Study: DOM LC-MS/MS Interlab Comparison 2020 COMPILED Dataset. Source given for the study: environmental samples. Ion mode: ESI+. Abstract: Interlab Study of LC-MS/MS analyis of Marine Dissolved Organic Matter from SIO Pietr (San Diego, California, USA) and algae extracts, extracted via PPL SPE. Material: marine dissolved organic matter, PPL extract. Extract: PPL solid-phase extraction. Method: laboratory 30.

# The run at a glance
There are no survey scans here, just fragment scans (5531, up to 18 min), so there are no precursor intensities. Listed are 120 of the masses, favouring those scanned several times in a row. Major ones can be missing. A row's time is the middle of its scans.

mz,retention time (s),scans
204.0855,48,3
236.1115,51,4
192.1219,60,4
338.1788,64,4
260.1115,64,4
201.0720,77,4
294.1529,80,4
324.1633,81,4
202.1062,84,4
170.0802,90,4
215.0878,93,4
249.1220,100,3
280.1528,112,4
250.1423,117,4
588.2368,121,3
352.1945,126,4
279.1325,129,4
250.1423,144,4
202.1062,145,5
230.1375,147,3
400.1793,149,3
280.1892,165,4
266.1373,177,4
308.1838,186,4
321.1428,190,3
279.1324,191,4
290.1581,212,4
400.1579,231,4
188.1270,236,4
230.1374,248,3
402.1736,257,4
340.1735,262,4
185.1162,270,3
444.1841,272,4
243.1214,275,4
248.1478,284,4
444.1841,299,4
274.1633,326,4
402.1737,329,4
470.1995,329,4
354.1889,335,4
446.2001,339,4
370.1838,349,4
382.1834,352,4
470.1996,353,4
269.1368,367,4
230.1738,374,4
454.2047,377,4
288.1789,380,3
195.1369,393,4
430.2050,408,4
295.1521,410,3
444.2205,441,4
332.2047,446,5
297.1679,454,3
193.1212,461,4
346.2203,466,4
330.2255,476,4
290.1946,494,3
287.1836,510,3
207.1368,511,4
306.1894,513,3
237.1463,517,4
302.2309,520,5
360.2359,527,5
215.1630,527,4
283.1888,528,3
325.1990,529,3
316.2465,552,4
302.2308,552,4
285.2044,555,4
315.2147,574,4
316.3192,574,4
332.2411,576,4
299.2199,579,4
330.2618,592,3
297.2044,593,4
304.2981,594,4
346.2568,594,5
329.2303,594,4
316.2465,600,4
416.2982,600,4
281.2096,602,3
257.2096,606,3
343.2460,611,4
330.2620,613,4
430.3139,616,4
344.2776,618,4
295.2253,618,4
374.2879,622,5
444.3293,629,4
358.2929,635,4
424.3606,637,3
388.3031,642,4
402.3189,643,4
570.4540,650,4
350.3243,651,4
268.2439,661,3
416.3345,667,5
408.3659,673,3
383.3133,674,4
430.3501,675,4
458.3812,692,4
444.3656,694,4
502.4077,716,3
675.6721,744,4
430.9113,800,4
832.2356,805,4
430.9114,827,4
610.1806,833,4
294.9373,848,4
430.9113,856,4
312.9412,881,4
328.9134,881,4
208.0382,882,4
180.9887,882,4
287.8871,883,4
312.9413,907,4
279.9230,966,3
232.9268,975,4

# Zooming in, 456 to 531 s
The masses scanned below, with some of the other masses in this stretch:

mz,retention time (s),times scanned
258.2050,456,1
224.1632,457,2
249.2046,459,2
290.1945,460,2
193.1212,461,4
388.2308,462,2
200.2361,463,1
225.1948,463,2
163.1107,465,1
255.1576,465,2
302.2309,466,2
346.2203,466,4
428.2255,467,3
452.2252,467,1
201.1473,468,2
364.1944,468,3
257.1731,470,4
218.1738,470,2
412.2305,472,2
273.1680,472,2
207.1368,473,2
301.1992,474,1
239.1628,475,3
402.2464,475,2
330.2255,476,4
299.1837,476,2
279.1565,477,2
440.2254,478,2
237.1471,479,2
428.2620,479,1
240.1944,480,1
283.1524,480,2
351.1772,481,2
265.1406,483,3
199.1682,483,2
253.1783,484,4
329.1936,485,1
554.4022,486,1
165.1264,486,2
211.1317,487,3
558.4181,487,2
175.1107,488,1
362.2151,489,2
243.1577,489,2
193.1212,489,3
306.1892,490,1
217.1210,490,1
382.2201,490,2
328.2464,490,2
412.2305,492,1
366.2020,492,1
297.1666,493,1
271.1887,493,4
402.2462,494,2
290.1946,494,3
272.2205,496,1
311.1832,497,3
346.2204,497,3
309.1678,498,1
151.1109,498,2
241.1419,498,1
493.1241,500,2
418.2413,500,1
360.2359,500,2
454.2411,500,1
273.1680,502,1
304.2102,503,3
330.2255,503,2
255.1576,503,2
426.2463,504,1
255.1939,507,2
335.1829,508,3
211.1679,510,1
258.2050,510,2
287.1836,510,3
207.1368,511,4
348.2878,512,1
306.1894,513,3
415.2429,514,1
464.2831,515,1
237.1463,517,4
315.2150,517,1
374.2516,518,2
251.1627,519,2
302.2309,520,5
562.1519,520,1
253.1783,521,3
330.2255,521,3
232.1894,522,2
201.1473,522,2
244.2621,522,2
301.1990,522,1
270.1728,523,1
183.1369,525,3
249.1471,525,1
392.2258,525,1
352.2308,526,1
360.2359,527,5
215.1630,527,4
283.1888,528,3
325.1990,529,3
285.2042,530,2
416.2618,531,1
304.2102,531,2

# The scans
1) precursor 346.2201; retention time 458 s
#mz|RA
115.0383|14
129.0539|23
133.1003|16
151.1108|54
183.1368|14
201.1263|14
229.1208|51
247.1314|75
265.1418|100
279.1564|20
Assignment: Likely formula C17H28O6 ([M+NH4]+, ion C17H32NO6+).
Assigned peaks:
- 279.1564 = C16H23O4+
- 265.1418 = C15H21O4+
- 247.1314 = C15H19O3+
- 229.1208 = C15H17O2+
- 201.1263 = C14H17O+
- 183.1368 = C11H19O2+
- 151.1108 = C10H15O+
- 133.1003 = C10H13+
- 129.0539 = C6H9O3+
- 115.0383 = C5H7O3+

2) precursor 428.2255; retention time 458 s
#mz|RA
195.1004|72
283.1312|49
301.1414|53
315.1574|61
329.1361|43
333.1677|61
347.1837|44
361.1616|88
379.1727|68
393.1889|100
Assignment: Likely formula C21H30O8 ([M+NH4]+, ion C21H34NO8+).
Assigned peaks:
- 393.1889 = C21H29O7+ (loss of H2O + NH3)
- 379.1727 = C20H27O7+
- 361.1616 = C20H25O6+
- 347.1837 = C20H27O5+
- 333.1677 = C19H25O5+
- 329.1361 = C19H21O5+
- 315.1574 = C19H23O4+
- 301.1414 = C18H21O4+
- 283.1312 = C18H19O3+
- 195.1004 = C11H15O3+

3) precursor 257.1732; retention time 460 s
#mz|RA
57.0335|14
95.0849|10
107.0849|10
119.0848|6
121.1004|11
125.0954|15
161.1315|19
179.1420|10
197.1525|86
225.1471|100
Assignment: Likely formula C14H24O4 ([M+H]+, ion C14H25O4+).
Assigned peaks:
- 225.1471 = C13H21O3+ (loss of CH4O)
- 197.1525 = C12H21O2+ (loss of C2H4O2)
- 179.1420 = C12H19O+ (loss of C2H6O3)
- 161.1315 = C12H17+
- 125.0954 = C8H13O+
- 121.1004 = C9H13+
- 119.0848 = C9H11+
- 107.0849 = C8H11+
- 95.0849 = C7H11+
- 57.0335 = C3H5O+

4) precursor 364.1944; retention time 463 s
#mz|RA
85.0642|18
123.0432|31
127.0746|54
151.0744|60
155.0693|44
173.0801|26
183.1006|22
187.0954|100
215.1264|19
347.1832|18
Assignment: Likely formula C16H26O8 ([M+NH4]+, ion C16H30NO8+).
Assigned peaks:
- 215.1264 = C11H19O4+
- 187.0954 = C9H15O4+
- 183.1006 = C10H15O3+
- 173.0801 = C8H13O4+
- 155.0693 = C8H11O3+
- 151.0744 = C9H11O2+
- 127.0746 = C7H11O2+
- 123.0432 = C7H7O2+
- 85.0642 = C5H9O+

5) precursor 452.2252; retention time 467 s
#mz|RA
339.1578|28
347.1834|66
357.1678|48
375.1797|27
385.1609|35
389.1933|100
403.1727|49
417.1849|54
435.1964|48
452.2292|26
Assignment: Likely formula C23H30O8 ([M+NH4]+, ion C23H34NO8+).
Assigned peaks:
- 452.2292 = C23H34NO8+ (precursor)
- 403.1727 = C22H27O7+
- 389.1933 = C22H29O6+ (loss of CH5NO2)
- 357.1678 = C21H25O5+
- 347.1834 = C20H27O5+
- 339.1578 = C21H23O4+

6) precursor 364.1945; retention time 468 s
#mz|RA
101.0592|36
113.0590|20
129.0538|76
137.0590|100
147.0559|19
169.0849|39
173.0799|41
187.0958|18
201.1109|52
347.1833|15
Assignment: Likely formula C16H26O8 ([M+NH4]+, ion C16H30NO8+).
Assigned peaks:
- 201.1109 = C10H17O4+
- 187.0958 = C9H15O4+
- 173.0799 = C8H13O4+
- 169.0849 = C9H13O3+
- 137.0590 = C8H9O2+
- 129.0538 = C6H9O3+
- 113.0590 = C6H9O2+
- 101.0592 = C5H9O2+

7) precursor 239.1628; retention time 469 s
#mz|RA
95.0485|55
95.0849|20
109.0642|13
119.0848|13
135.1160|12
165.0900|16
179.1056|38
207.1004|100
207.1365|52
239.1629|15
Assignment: Likely formula C14H22O3 ([M+H]+, ion C14H23O3+).
Assigned peaks:
- 239.1629 = C14H23O3+ (precursor)
- 207.1365 = C13H19O2+ (loss of CH4O)
- 179.1056 = C11H15O2+ (loss of C3H8O)
- 165.0900 = C10H13O2+ (loss of C4H10O)
- 135.1160 = C10H15+
- 119.0848 = C9H11+
- 109.0642 = C7H9O+
- 95.0849 = C7H11+
- 95.0485 = C6H7O+

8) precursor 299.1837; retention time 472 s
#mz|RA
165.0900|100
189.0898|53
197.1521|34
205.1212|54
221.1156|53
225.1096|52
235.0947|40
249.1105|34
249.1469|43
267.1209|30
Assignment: Likely formula C16H26O5 ([M+H]+, ion C16H27O5+).
Assigned peaks:
- 249.1469 = C15H21O3+
- 221.1156 = C13H17O3+
- 205.1212 = C13H17O2+
- 197.1521 = C12H21O2+
- 165.0900 = C10H13O2+

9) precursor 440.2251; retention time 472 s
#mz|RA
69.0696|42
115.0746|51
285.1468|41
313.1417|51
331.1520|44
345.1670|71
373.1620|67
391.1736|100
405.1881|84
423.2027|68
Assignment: Likely formula C22H30O8 ([M+NH4]+, ion C22H34NO8+).
Assigned peaks:
- 405.1881 = C22H29O7+ (loss of H2O + NH3)
- 391.1736 = C21H27O7+
- 373.1620 = C21H25O6+
- 345.1670 = C20H25O5+
- 331.1520 = C19H23O5+
- 313.1417 = C19H21O4+
- 115.0746 = C6H11O2+
- 69.0696 = C5H9+

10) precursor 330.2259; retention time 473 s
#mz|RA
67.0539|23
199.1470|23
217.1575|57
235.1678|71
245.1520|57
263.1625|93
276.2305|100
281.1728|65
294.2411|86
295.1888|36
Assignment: Likely formula C17H28O5 ([M+NH4]+, ion C17H32NO5+).
Assigned peaks:
- 295.1888 = C17H27O4+ (loss of H2O + NH3)
- 281.1728 = C16H25O4+
- 263.1625 = C16H23O3+
- 245.1520 = C16H21O2+
- 235.1678 = C15H23O2+
- 217.1575 = C15H21O+
- 199.1470 = C15H19+
- 67.0539 = C5H7+

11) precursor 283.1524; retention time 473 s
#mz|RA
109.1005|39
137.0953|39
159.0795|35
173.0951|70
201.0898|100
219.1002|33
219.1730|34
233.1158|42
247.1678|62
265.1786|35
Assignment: Likely formula C15H22O5 ([M+H]+, ion C15H23O5+).
Assigned peaks:
- 233.1158 = C14H17O3+
- 219.1002 = C13H15O3+
- 201.0898 = C13H13O2+
- 173.0951 = C12H13O+
- 137.0953 = C9H13O+
- 109.1005 = C8H13+

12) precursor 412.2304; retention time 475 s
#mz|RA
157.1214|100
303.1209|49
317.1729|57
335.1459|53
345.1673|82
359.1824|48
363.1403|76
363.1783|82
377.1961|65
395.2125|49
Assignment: Likely formula C21H30O7 ([M+NH4]+, ion C21H34NO7+).
Assigned peaks:
- 363.1783 = C20H27O6+
- 359.1824 = C21H27O5+ (loss of 2 H2O + NH3)
- 345.1673 = C20H25O5+
- 335.1459 = C18H23O6+
- 317.1729 = C19H25O4+
- 157.1214 = C9H17O2+

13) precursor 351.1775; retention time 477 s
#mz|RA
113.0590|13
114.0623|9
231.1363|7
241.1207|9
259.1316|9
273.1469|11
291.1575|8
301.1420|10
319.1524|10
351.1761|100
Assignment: Likely formula C19H26O6 ([M+H]+, ion C19H27O6+).
Assigned peaks:
- 351.1761 = C19H27O6+ (precursor)
- 319.1524 = C18H23O5+ (loss of CH4O)
- 301.1420 = C18H21O4+
- 291.1575 = C17H23O4+ (loss of C2H4O2)
- 273.1469 = C17H21O3+ (loss of C2H6O3)
- 259.1316 = C16H19O3+ (loss of C3H8O3)
- 241.1207 = C16H17O2+
- 231.1363 = C15H19O2+
- 113.0590 = C6H9O2+

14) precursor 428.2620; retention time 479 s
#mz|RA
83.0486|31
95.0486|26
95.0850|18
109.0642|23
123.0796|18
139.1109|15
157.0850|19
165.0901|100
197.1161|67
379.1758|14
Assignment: Likely formula C22H37NO7 ([M+H]+, ion C22H38NO7+).
Assigned peaks:
- 197.1161 = C11H17O3+
- 165.0901 = C10H13O2+
- 157.0850 = C8H13O3+
- 139.1109 = C9H15O+
- 123.0796 = C8H11O+
- 109.0642 = C7H9O+
- 95.0850 = C7H11+
- 95.0486 = C6H7O+
- 83.0486 = C5H7O+

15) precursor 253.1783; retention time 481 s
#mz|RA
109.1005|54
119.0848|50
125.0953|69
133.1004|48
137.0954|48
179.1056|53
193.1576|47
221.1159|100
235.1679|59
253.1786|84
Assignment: Likely formula C15H24O3 ([M+H]+, ion C15H25O3+).
Assigned peaks:
- 253.1786 = C15H25O3+ (precursor)
- 235.1679 = C15H23O2+ (loss of H2O)
- 193.1576 = C13H21O+ (loss of C2H4O2)
- 179.1056 = C11H15O2+ (loss of C4H10O)
- 137.0954 = C9H13O+
- 133.1004 = C10H13+
- 125.0953 = C8H13O+
- 119.0848 = C9H11+
- 109.1005 = C8H13+

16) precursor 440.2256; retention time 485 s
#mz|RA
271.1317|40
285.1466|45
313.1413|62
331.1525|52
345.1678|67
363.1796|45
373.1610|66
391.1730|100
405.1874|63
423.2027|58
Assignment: Likely formula C22H30O8 ([M+NH4]+, ion C22H34NO8+). A better scan would help confirm this.
Assigned peaks:
- 405.1874 = C22H29O7+ (loss of H2O + NH3)
- 391.1730 = C21H27O7+
- 345.1678 = C20H25O5+
- 331.1525 = C19H23O5+
- 313.1413 = C19H21O4+

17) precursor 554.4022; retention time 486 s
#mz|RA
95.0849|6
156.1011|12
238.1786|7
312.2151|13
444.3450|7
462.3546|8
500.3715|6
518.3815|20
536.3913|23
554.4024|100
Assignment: Likely formula C31H55NO7 ([M+H]+, ion C31H56NO7+).
Assigned peaks:
- 554.4024 = C31H56NO7+ (precursor)
- 536.3913 = C31H54NO6+ (loss of H2O)
- 518.3815 = C31H52NO5+ (loss of 2 H2O)
- 500.3715 = C31H50NO4+ (loss of 3 H2O)
- 462.3546 = C28H48NO4+ (loss of C3H8O3)
- 444.3450 = C28H46NO3+
- 312.2151 = C17H30NO4+
- 238.1786 = C14H24NO2+
- 156.1011 = C8H14NO2+
- 95.0849 = C7H11+

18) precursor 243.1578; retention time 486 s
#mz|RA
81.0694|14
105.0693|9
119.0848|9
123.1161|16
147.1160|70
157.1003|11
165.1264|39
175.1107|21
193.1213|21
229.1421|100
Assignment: Tentatively the lipid FA 12:2;O2 methyl ester (C13H22O4, [M+H]+).
Assigned peaks:
- 229.1421 = C12H21O4+ (loss of CH2)
- 193.1213 = C12H17O2+
- 175.1107 = C12H15O+
- 165.1264 = C11H17O+ (loss of C2H6O3)
- 157.1003 = C12H13+
- 147.1160 = C11H15+
- 123.1161 = C9H15+
- 119.0848 = C9H11+
- 105.0693 = C8H9+
- 81.0694 = C6H9+

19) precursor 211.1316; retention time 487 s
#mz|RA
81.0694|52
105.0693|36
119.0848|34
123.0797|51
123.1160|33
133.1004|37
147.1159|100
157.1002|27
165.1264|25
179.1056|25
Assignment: Tentatively the lipid FA 12:2;O2 (C12H20O4, [M+H-H2O]+).
Assigned peaks:
- 179.1056 = C11H15O2+ (loss of CH4O)
- 165.1264 = C11H17O+ (loss of CH2O2)
- 157.1002 = C12H13+ (loss of 3 H2O)
- 147.1159 = C11H15+ (loss of CH2O2 + H2O)
- 133.1004 = C10H13+ (loss of C2H6O3)
- 123.1160 = C9H15+ (loss of C3H4O3)
- 123.0797 = C8H11O+ (loss of C4H8O2)
- 119.0848 = C9H11+ (loss of C3H8O3)
- 105.0693 = C8H9+
- 81.0694 = C6H9+

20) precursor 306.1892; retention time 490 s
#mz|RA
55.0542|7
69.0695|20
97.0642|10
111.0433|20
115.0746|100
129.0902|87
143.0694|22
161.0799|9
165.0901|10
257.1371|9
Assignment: [M+NH4]+ of C14H24O6; a weak lead is 6-O-(6-methoxy-6-oxohexyl) 1-O-methyl hexanedioate, COC(=O)CCCCCOC(=O)CCCCC(=O)OC or something close to it.
Assigned peaks:
- 257.1371 = C13H21O5+
- 165.0901 = C10H13O2+
- 161.0799 = C7H13O4+
- 143.0694 = C7H11O3+
- 129.0902 = C7H13O2+
- 115.0746 = C6H11O2+
- 111.0433 = C6H7O2+
- 97.0642 = C6H9O+
- 69.0695 = C5H9+
- 55.0542 = C4H7+
Ranked candidates for C14H24O6 [M+NH4]+:
- 6-O-(6-methoxy-6-oxohexyl) 1-O-methyl hexanedioate, COC(=O)CCCCCOC(=O)CCCCC(=O)OC: 27%
- not listed: 73%

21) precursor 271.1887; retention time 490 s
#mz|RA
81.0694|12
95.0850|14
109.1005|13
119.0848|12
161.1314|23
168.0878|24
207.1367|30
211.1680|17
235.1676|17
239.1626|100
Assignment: Likely formula C15H26O4 ([M+H]+, ion C15H27O4+).
Assigned peaks:
- 239.1626 = C14H23O3+ (loss of CH4O)
- 235.1676 = C15H23O2+ (loss of 2 H2O)
- 211.1680 = C13H23O2+ (loss of C2H4O2)
- 207.1367 = C13H19O2+
- 161.1314 = C12H17+
- 119.0848 = C9H11+
- 109.1005 = C8H13+
- 95.0850 = C7H11+
- 81.0694 = C6H9+

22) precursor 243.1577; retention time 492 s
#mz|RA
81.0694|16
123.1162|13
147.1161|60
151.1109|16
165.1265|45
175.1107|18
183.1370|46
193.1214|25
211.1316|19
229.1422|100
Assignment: Tentatively the lipid FA 12:2;O2 methyl ester (C13H22O4, [M+H]+).
Assigned peaks:
- 229.1422 = C12H21O4+ (loss of CH2)
- 211.1316 = C12H19O3+ (loss of CH4O)
- 193.1214 = C12H17O2+
- 183.1370 = C11H19O2+ (loss of C2H4O2)
- 175.1107 = C12H15O+
- 165.1265 = C11H17O+ (loss of C2H6O3)
- 151.1109 = C10H15O+ (loss of C3H8O3)
- 147.1161 = C11H15+
- 123.1162 = C9H15+
- 81.0694 = C6H9+

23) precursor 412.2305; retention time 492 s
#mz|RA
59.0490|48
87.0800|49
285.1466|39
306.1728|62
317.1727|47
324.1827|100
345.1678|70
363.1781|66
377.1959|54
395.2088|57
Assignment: Likely formula C21H30O7 ([M+NH4]+, ion C21H34NO7+).
Assigned peaks:
- 363.1781 = C20H27O6+
- 345.1678 = C20H25O5+
- 317.1727 = C19H25O4+
- 285.1466 = C18H21O3+
- 87.0800 = C5H11O+
- 59.0490 = C3H7O+

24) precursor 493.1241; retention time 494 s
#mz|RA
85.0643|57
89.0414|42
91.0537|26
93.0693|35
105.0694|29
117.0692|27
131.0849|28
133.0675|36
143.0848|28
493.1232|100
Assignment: Ranked ion formulas (unconfirmed): C22H25N2O9S+ 0.15. Low-mass fragments fit 143.0848 C11H11+, 131.0849 C10H11+, 117.0692 C9H9+, 105.0694 C8H9+, 93.0693 C7H9+, 91.0537 C7H7+, 85.0643 C5H9O+.

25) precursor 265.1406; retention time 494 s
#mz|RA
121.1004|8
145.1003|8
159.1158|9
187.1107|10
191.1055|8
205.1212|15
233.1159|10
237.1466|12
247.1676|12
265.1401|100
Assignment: Losses from the precursor: CO to 237.1466. Low-mass fragments fit 159.1158 C12H15+, 145.1003 C11H13+, 121.1004 C9H13+.

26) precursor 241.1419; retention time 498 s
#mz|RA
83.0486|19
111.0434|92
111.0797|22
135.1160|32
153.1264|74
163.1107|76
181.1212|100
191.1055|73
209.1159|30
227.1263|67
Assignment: Likely formula C13H20O4 ([M+H]+, ion C13H21O4+).
Assigned peaks:
- 227.1263 = C12H19O4+ (loss of CH2)
- 209.1159 = C12H17O3+ (loss of CH4O)
- 191.1055 = C12H15O2+
- 181.1212 = C11H17O2+ (loss of C2H4O2)
- 163.1107 = C11H15O+ (loss of C2H6O3)
- 153.1264 = C10H17O+ (loss of C3H4O3)
- 135.1160 = C10H15+
- 111.0797 = C7H11O+
- 111.0434 = C6H7O2+
- 83.0486 = C5H7O+
Ranked candidates for C13H20O4 [M+H]+:
- methyl 7-(3-hydroxy-5-oxocyclopenten-1-yl)heptanoate, COC(=O)CCCCCCC1=CC(O)CC1=O: 9%
- methyl 7-(2,5-dioxocyclopentyl)heptanoate, COC(=O)CCCCCCC1C(=O)CCC1=O: 9%
- methyl 7-(2-methyl-5-oxo-2H-furan-4-yl)heptanoate, COC(=O)CCCCCCC1=CC(C)OC1=O: 4%
- methyl 7-(4-hydroxy-5-oxocyclopenten-1-yl)heptanoate, COC(=O)CCCCCCC1=CCC(O)C1=O: 4%
- not listed: 74%

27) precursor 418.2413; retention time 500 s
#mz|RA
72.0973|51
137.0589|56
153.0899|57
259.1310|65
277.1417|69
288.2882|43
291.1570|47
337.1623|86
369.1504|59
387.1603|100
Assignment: Likely formula C20H32O8 ([M+NH4]+, ion C20H36NO8+).
Assigned peaks:
- 337.1623 = C18H25O6+
- 291.1570 = C17H23O4+
- 153.0899 = C9H13O2+
- 137.0589 = C8H9O2+

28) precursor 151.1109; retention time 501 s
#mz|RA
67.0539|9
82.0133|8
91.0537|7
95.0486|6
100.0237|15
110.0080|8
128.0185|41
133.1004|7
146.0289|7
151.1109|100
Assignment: The ion is C10H15O+.

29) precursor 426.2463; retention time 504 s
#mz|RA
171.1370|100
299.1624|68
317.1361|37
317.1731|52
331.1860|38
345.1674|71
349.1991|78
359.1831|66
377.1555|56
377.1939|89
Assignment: Likely formula C22H32O7 ([M+NH4]+, ion C22H36NO7+).
Assigned peaks:
- 377.1939 = C21H29O6+
- 359.1831 = C21H27O5+
- 349.1991 = C20H29O5+ (loss of C2H7NO2)
- 345.1674 = C20H25O5+
- 317.1731 = C19H25O4+
- 299.1624 = C19H23O3+
- 171.1370 = C10H19O2+

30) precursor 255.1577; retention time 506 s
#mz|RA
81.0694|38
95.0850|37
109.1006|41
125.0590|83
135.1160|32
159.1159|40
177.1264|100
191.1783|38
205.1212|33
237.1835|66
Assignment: Likely formula C14H22O4 ([M+H]+, ion C14H23O4+).
Assigned peaks:
- 205.1212 = C13H17O2+
- 177.1264 = C12H17O+ (loss of C2H6O3)
- 159.1159 = C12H15+
- 135.1160 = C10H15+
- 125.0590 = C7H9O2+
- 109.1006 = C8H13+
- 95.0850 = C7H11+
- 81.0694 = C6H9+

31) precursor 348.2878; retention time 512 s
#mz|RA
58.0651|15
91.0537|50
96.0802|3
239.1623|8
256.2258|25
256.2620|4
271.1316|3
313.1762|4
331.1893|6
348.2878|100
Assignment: Likely formula C22H38NO2 ([M]+, ion C22H38NO2+).
Assigned peaks:
- 348.2878 = C22H38NO2+ (precursor)
- 256.2620 = C16H34NO+ (loss of C6H4O)
- 256.2258 = C15H30NO2+ (loss of C7H8)
- 96.0802 = C6H10N+
- 91.0537 = C7H7+
- 58.0651 = C3H8N+
Ranked candidates for C22H38NO2 [M]+:
- C[N+](C)(CCCCCCCCCCCCC(=O)O)Cc1ccccc1 (in silico): 19%
- not listed: 81%

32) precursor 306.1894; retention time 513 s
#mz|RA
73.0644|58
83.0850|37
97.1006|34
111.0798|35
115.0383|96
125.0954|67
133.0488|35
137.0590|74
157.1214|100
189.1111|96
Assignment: Likely formula C14H24O6 ([M+NH4]+, ion C14H28NO6+).
Assigned peaks:
- 189.1111 = C9H17O4+
- 157.1214 = C9H17O2+
- 137.0590 = C8H9O2+
- 133.0488 = C5H9O4+
- 125.0954 = C8H13O+
- 115.0383 = C5H7O3+
- 111.0798 = C7H11O+
- 97.1006 = C7H13+
- 83.0850 = C6H11+
- 73.0644 = C4H9O+

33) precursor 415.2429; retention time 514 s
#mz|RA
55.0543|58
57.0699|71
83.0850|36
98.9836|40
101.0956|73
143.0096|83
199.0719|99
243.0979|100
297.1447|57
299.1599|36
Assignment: Likely formula C18H39O8P ([M+H]+, ion C18H40O8P+).
Assigned peaks:
- 299.1599 = C12H28O6P+
- 297.1447 = C12H26O6P+
- 243.0979 = C8H20O6P+
- 199.0719 = C6H16O5P+
- 143.0096 = C2H8O5P+
- 101.0956 = C6H13O+
- 98.9836 = H4O4P+
- 83.0850 = C6H11+
- 57.0699 = C4H9+
- 55.0543 = C4H7+
Ranked candidates for C18H39O8P [M+H]+:
- bis(2-butoxyethyl) 2-(3-hydroxybutoxy)ethyl phosphate, CCCCOCCOP(=O)(OCCOCCCC)OCCOCCC(C)O: 7%
- bis(2-butoxyethyl) 2-(4-hydroxybutoxy)ethyl phosphate, CCCCOCCOP(=O)(OCCOCCCC)OCCOCCCCO: 4%
- not listed: 89%

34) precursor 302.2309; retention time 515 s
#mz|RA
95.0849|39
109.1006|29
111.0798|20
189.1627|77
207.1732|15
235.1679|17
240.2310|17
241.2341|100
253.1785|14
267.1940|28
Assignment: Likely formula C16H28O4 ([M+NH4]+, ion C16H32NO4+).
Assigned peaks:
- 267.1940 = C16H27O3+ (loss of H2O + NH3)
- 253.1785 = C15H25O3+
- 240.2310 = C15H30NO+ (loss of CH2O3)
- 235.1679 = C15H23O2+
- 207.1732 = C14H23O+
- 189.1627 = C14H21+
- 111.0798 = C7H11O+
- 109.1006 = C8H13+
- 95.0849 = C7H11+

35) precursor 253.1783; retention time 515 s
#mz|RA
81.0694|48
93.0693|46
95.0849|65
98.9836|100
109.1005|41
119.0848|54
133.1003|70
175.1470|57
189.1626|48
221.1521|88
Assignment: The ion is C15H25O3+.
Assigned peaks:
- 221.1521 = C14H21O2+ (loss of CH4O)
- 189.1626 = C14H21+ (loss of CH2O2 + H2O)
- 175.1470 = C13H19+ (loss of C2H6O3)
- 133.1003 = C10H13+
- 119.0848 = C9H11+
- 109.1005 = C8H13+
- 95.0849 = C7H11+
- 93.0693 = C7H9+
- 81.0694 = C6H9+

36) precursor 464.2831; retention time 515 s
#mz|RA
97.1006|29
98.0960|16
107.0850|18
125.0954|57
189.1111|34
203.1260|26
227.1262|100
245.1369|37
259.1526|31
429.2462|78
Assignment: Likely formula C22H38O9 ([M+NH4]+, ion C22H42NO9+).
Assigned peaks:
- 429.2462 = C22H37O8+ (loss of H2O + NH3)
- 259.1526 = C13H23O5+
- 245.1369 = C12H21O5+
- 227.1262 = C12H19O4+
- 203.1260 = C10H19O4+
- 189.1111 = C9H17O4+
- 125.0954 = C8H13O+
- 107.0850 = C8H11+
- 97.1006 = C7H13+
Ranked candidates for C22H38O9 [M+NH4]+:
- COC(=O)CCCCCCCC(=O)OCC(O)COC(=O)CCCCCCCC(=O)O (in silico): 5%
- COC(=O)CCCCCCCC(=O)OC(CO)COC(=O)CCCCCCCC(=O)O (in silico): 4%
- COC(=O)CCCCCCCC(=O)OCC(CO)OC(=O)CCCCCCCC(=O)O (in silico): 4%
- not listed: 87%

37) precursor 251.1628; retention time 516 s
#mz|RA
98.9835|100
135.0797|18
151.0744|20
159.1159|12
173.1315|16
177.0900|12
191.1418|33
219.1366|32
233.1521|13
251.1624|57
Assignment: Likely formula C15H22O3 ([M+H]+, ion C15H23O3+).
Assigned peaks:
- 251.1624 = C15H23O3+ (precursor)
- 233.1521 = C15H21O2+ (loss of H2O)
- 219.1366 = C14H19O2+ (loss of CH4O)
- 191.1418 = C13H19O+ (loss of C2H4O2)
- 177.0900 = C11H13O2+ (loss of C4H10O)
- 173.1315 = C13H17+ (loss of C2H6O3)
- 159.1159 = C12H15+ (loss of C3H8O3)
- 151.0744 = C9H11O2+
- 135.0797 = C9H11O+

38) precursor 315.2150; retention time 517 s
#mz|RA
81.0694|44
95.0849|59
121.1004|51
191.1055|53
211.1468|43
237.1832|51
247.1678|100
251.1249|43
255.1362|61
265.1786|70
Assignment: Likely formula C17H30O5 ([M+H]+, ion C17H31O5+).
Assigned peaks:
- 265.1786 = C16H25O3+
- 247.1678 = C16H23O2+
- 237.1832 = C15H25O2+ (loss of C2H6O3)
- 211.1468 = C16H19+
- 121.1004 = C9H13+
- 95.0849 = C7H11+
- 81.0694 = C6H9+

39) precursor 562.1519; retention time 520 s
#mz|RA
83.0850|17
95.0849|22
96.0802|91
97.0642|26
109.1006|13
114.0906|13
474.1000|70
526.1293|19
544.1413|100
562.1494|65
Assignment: Formula only (level 4): ion C26H28NO13+; adduct uncertain.
Assigned peaks:
- 562.1494 = C26H28NO13+ (precursor)
- 544.1413 = C26H26NO12+ (loss of H2O)
- 474.1000 = C22H20NO11+ (loss of C4H8O2)
- 114.0906 = C6H12NO+
- 109.1006 = C8H13+
- 97.0642 = C6H9O+
- 96.0802 = C6H10N+
- 95.0849 = C7H11+
- 83.0850 = C6H11+

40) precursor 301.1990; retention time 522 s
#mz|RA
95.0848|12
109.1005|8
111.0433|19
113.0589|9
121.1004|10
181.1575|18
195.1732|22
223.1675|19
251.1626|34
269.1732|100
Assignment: Likely formula C16H28O5 ([M+H]+, ion C16H29O5+).
Assigned peaks:
- 269.1732 = C15H25O4+ (loss of CH4O)
- 251.1626 = C15H23O3+
- 223.1675 = C14H23O2+ (loss of C2H6O3)
- 195.1732 = C13H23O+
- 181.1575 = C12H21O+
- 121.1004 = C9H13+
- 113.0589 = C6H9O2+
- 111.0433 = C6H7O2+
- 109.1005 = C8H13+
- 95.0848 = C7H11+

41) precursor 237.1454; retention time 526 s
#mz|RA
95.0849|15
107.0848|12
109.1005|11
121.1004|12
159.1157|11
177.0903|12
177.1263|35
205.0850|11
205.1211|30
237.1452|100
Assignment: Tentative composition C12H22NaO3+.
Assigned peaks:
- 237.1452 = C12H22NaO3+ (precursor)
- 177.1263 = C12H17O+
- 159.1157 = C12H15+
- 121.1004 = C9H13+
- 109.1005 = C8H13+
- 107.0848 = C8H11+
- 95.0849 = C7H11+

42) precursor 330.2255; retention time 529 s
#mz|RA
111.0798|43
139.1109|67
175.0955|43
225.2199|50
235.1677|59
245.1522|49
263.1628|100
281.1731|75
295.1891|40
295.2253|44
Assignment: Tentative composition C17H32NO5+.
Assigned peaks:
- 295.1891 = C17H27O4+ (loss of H2O + NH3)
- 281.1731 = C16H25O4+
- 263.1628 = C16H23O3+
- 245.1522 = C16H21O2+
- 235.1677 = C15H23O2+
- 225.2199 = C15H29O+
- 175.0955 = C8H15O4+
- 139.1109 = C9H15O+
- 111.0798 = C7H11O+

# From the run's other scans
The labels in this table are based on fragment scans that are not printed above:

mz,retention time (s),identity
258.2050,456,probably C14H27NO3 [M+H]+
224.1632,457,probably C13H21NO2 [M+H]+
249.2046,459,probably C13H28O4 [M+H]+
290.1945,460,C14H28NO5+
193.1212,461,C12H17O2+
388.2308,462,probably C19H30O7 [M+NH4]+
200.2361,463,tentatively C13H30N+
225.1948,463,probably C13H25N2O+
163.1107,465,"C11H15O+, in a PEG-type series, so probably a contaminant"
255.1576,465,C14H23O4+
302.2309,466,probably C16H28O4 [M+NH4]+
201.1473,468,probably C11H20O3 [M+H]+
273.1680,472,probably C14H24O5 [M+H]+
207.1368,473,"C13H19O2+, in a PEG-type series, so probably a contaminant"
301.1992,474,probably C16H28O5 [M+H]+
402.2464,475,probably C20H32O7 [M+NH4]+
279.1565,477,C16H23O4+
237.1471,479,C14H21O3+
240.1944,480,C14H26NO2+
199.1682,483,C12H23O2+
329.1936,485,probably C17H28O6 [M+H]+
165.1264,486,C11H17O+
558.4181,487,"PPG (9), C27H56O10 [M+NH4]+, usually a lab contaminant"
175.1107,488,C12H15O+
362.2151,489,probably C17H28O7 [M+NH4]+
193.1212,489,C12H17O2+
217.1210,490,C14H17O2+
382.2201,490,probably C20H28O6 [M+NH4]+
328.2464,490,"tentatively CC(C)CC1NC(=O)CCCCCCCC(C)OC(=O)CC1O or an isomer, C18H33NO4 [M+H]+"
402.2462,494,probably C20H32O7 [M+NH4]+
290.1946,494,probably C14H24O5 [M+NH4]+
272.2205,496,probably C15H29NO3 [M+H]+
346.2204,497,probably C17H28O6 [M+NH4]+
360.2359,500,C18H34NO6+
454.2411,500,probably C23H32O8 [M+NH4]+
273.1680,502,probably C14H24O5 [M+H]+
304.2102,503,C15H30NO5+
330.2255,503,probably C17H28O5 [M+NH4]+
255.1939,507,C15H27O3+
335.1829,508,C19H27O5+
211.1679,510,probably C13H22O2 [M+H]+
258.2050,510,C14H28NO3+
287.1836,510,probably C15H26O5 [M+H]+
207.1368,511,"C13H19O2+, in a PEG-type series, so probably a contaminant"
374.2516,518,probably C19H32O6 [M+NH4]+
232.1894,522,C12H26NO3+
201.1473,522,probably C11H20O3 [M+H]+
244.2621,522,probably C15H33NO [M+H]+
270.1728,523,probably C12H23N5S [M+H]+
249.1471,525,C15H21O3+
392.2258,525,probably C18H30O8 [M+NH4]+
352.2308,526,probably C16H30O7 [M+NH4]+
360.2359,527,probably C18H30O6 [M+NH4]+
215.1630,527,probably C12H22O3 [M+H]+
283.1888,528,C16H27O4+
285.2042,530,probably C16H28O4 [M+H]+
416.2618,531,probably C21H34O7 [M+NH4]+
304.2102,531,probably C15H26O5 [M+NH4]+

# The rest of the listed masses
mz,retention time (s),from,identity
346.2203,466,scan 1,probably C17H28O6 [M+NH4]+
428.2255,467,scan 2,probably C21H30O8 [M+NH4]+
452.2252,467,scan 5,probably C23H30O8 [M+NH4]+
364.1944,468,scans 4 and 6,probably C16H26O8 [M+NH4]+
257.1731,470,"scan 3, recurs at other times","probably C14H24O4 [M+H]+ (perhaps background, or a peak's tail)"
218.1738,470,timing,probably [M+NH4]+ of the molecule that gives 201.1473 (C11H20O3)
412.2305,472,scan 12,probably C21H30O7 [M+NH4]+
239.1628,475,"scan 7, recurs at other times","probably C14H22O3 [M+H]+ (perhaps background, or a peak's tail)"
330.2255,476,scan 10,probably C17H28O5 [M+NH4]+
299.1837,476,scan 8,probably C16H26O5 [M+H]+
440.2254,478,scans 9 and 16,probably C22H30O8 [M+NH4]+
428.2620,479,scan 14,probably C22H37NO7 [M+H]+
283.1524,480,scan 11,probably C15H22O5 [M+H]+
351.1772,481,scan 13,probably C19H26O6 [M+H]+
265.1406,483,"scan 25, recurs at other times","unknown (perhaps background, or a peak's tail)"
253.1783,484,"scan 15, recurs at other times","probably C15H24O3 [M+H]+ (perhaps background, or a peak's tail)"
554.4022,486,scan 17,probably C31H55NO7 [M+H]+
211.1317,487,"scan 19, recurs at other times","tentatively FA 12:2;O2, C12H20O4 [M+H-H2O]+ (perhaps background, or a peak's tail)"
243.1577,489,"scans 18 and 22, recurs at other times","tentatively FA 12:2;O2 methyl ester, C13H22O4 [M+H]+ (perhaps background, or a peak's tail)"
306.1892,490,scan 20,"tentatively 6-O-(6-methoxy-6-oxohexyl) 1-O-methyl hexanedioate or an isomer, C14H24O6 [M+NH4]+, usually a lab contaminant"
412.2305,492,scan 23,probably C21H30O7 [M+NH4]+
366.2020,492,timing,probably [M+K]+ of the molecule that gives 328.2464 (tentatively CC(C)CC1NC(=O)CCCCCCCC(C)OC(=O)CC1O or an isomer)
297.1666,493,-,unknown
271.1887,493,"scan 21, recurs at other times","probably C15H26O4 [M+H]+ (perhaps background, or a peak's tail)"
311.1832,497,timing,probably [M+H-H2O]+ of the molecule that gives 346.2204 (C17H28O6)
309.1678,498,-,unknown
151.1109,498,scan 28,probably C10H15O+
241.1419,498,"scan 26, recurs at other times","probably C13H20O4 [M+H]+ (perhaps background, or a peak's tail)"
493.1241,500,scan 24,unknown
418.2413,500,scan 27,probably C20H32O8 [M+NH4]+
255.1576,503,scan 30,probably C14H22O4 [M+H]+
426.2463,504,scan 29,probably C22H32O7 [M+NH4]+
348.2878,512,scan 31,probably C22H38NO2 [M]+
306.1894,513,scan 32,probably C14H24O6 [M+NH4]+
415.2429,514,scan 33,probably C18H39O8P [M+H]+
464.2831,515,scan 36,probably C22H38O9 [M+NH4]+
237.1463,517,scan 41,tentatively C12H22NaO3+
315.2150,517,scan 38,probably C17H30O5 [M+H]+
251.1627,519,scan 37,"probably C15H22O3 [M+H]+, in a PEG-type series, so probably a contaminant"
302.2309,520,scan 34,probably C16H28O4 [M+NH4]+
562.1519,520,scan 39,C26H28NO13+
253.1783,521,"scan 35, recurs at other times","C15H25O3+ (perhaps background, or a peak's tail)"
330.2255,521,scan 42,tentatively C17H32NO5+
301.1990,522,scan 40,probably C16H28O5 [M+H]+
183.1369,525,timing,probably [M+H-H2O]+ of the molecule that gives 201.1473 (C11H20O3)
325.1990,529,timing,probably [M+H-H2O]+ of the molecule that gives 360.2359 (C18H30O6)

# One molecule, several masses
- At 468 s, 2 masses probably come from one molecule, C11H20O3: 201.1473 [M+H]+ and 218.1738 [M+NH4]+.
- At 490 s, 2 masses probably come from one molecule, tentatively CC(C)CC1NC(=O)CCCCCCCC(C)OC(=O)CC1O or an isomer (C18H33NO4): 328.2464 [M+H]+ and 366.2020 [M+K]+.
- At 497 s, 2 masses probably come from one molecule, C17H28O6: 346.2204 [M+NH4]+ and 311.1832 [M+H-H2O]+.
- At 522 s, 2 masses probably come from one molecule, C11H20O3: 201.1473 [M+H]+ and 183.1369 [M+H-H2O]+.
- At 527 s, 2 masses probably come from one molecule, C18H30O6: 360.2359 [M+NH4]+ and 325.1990 [M+H-H2O]+.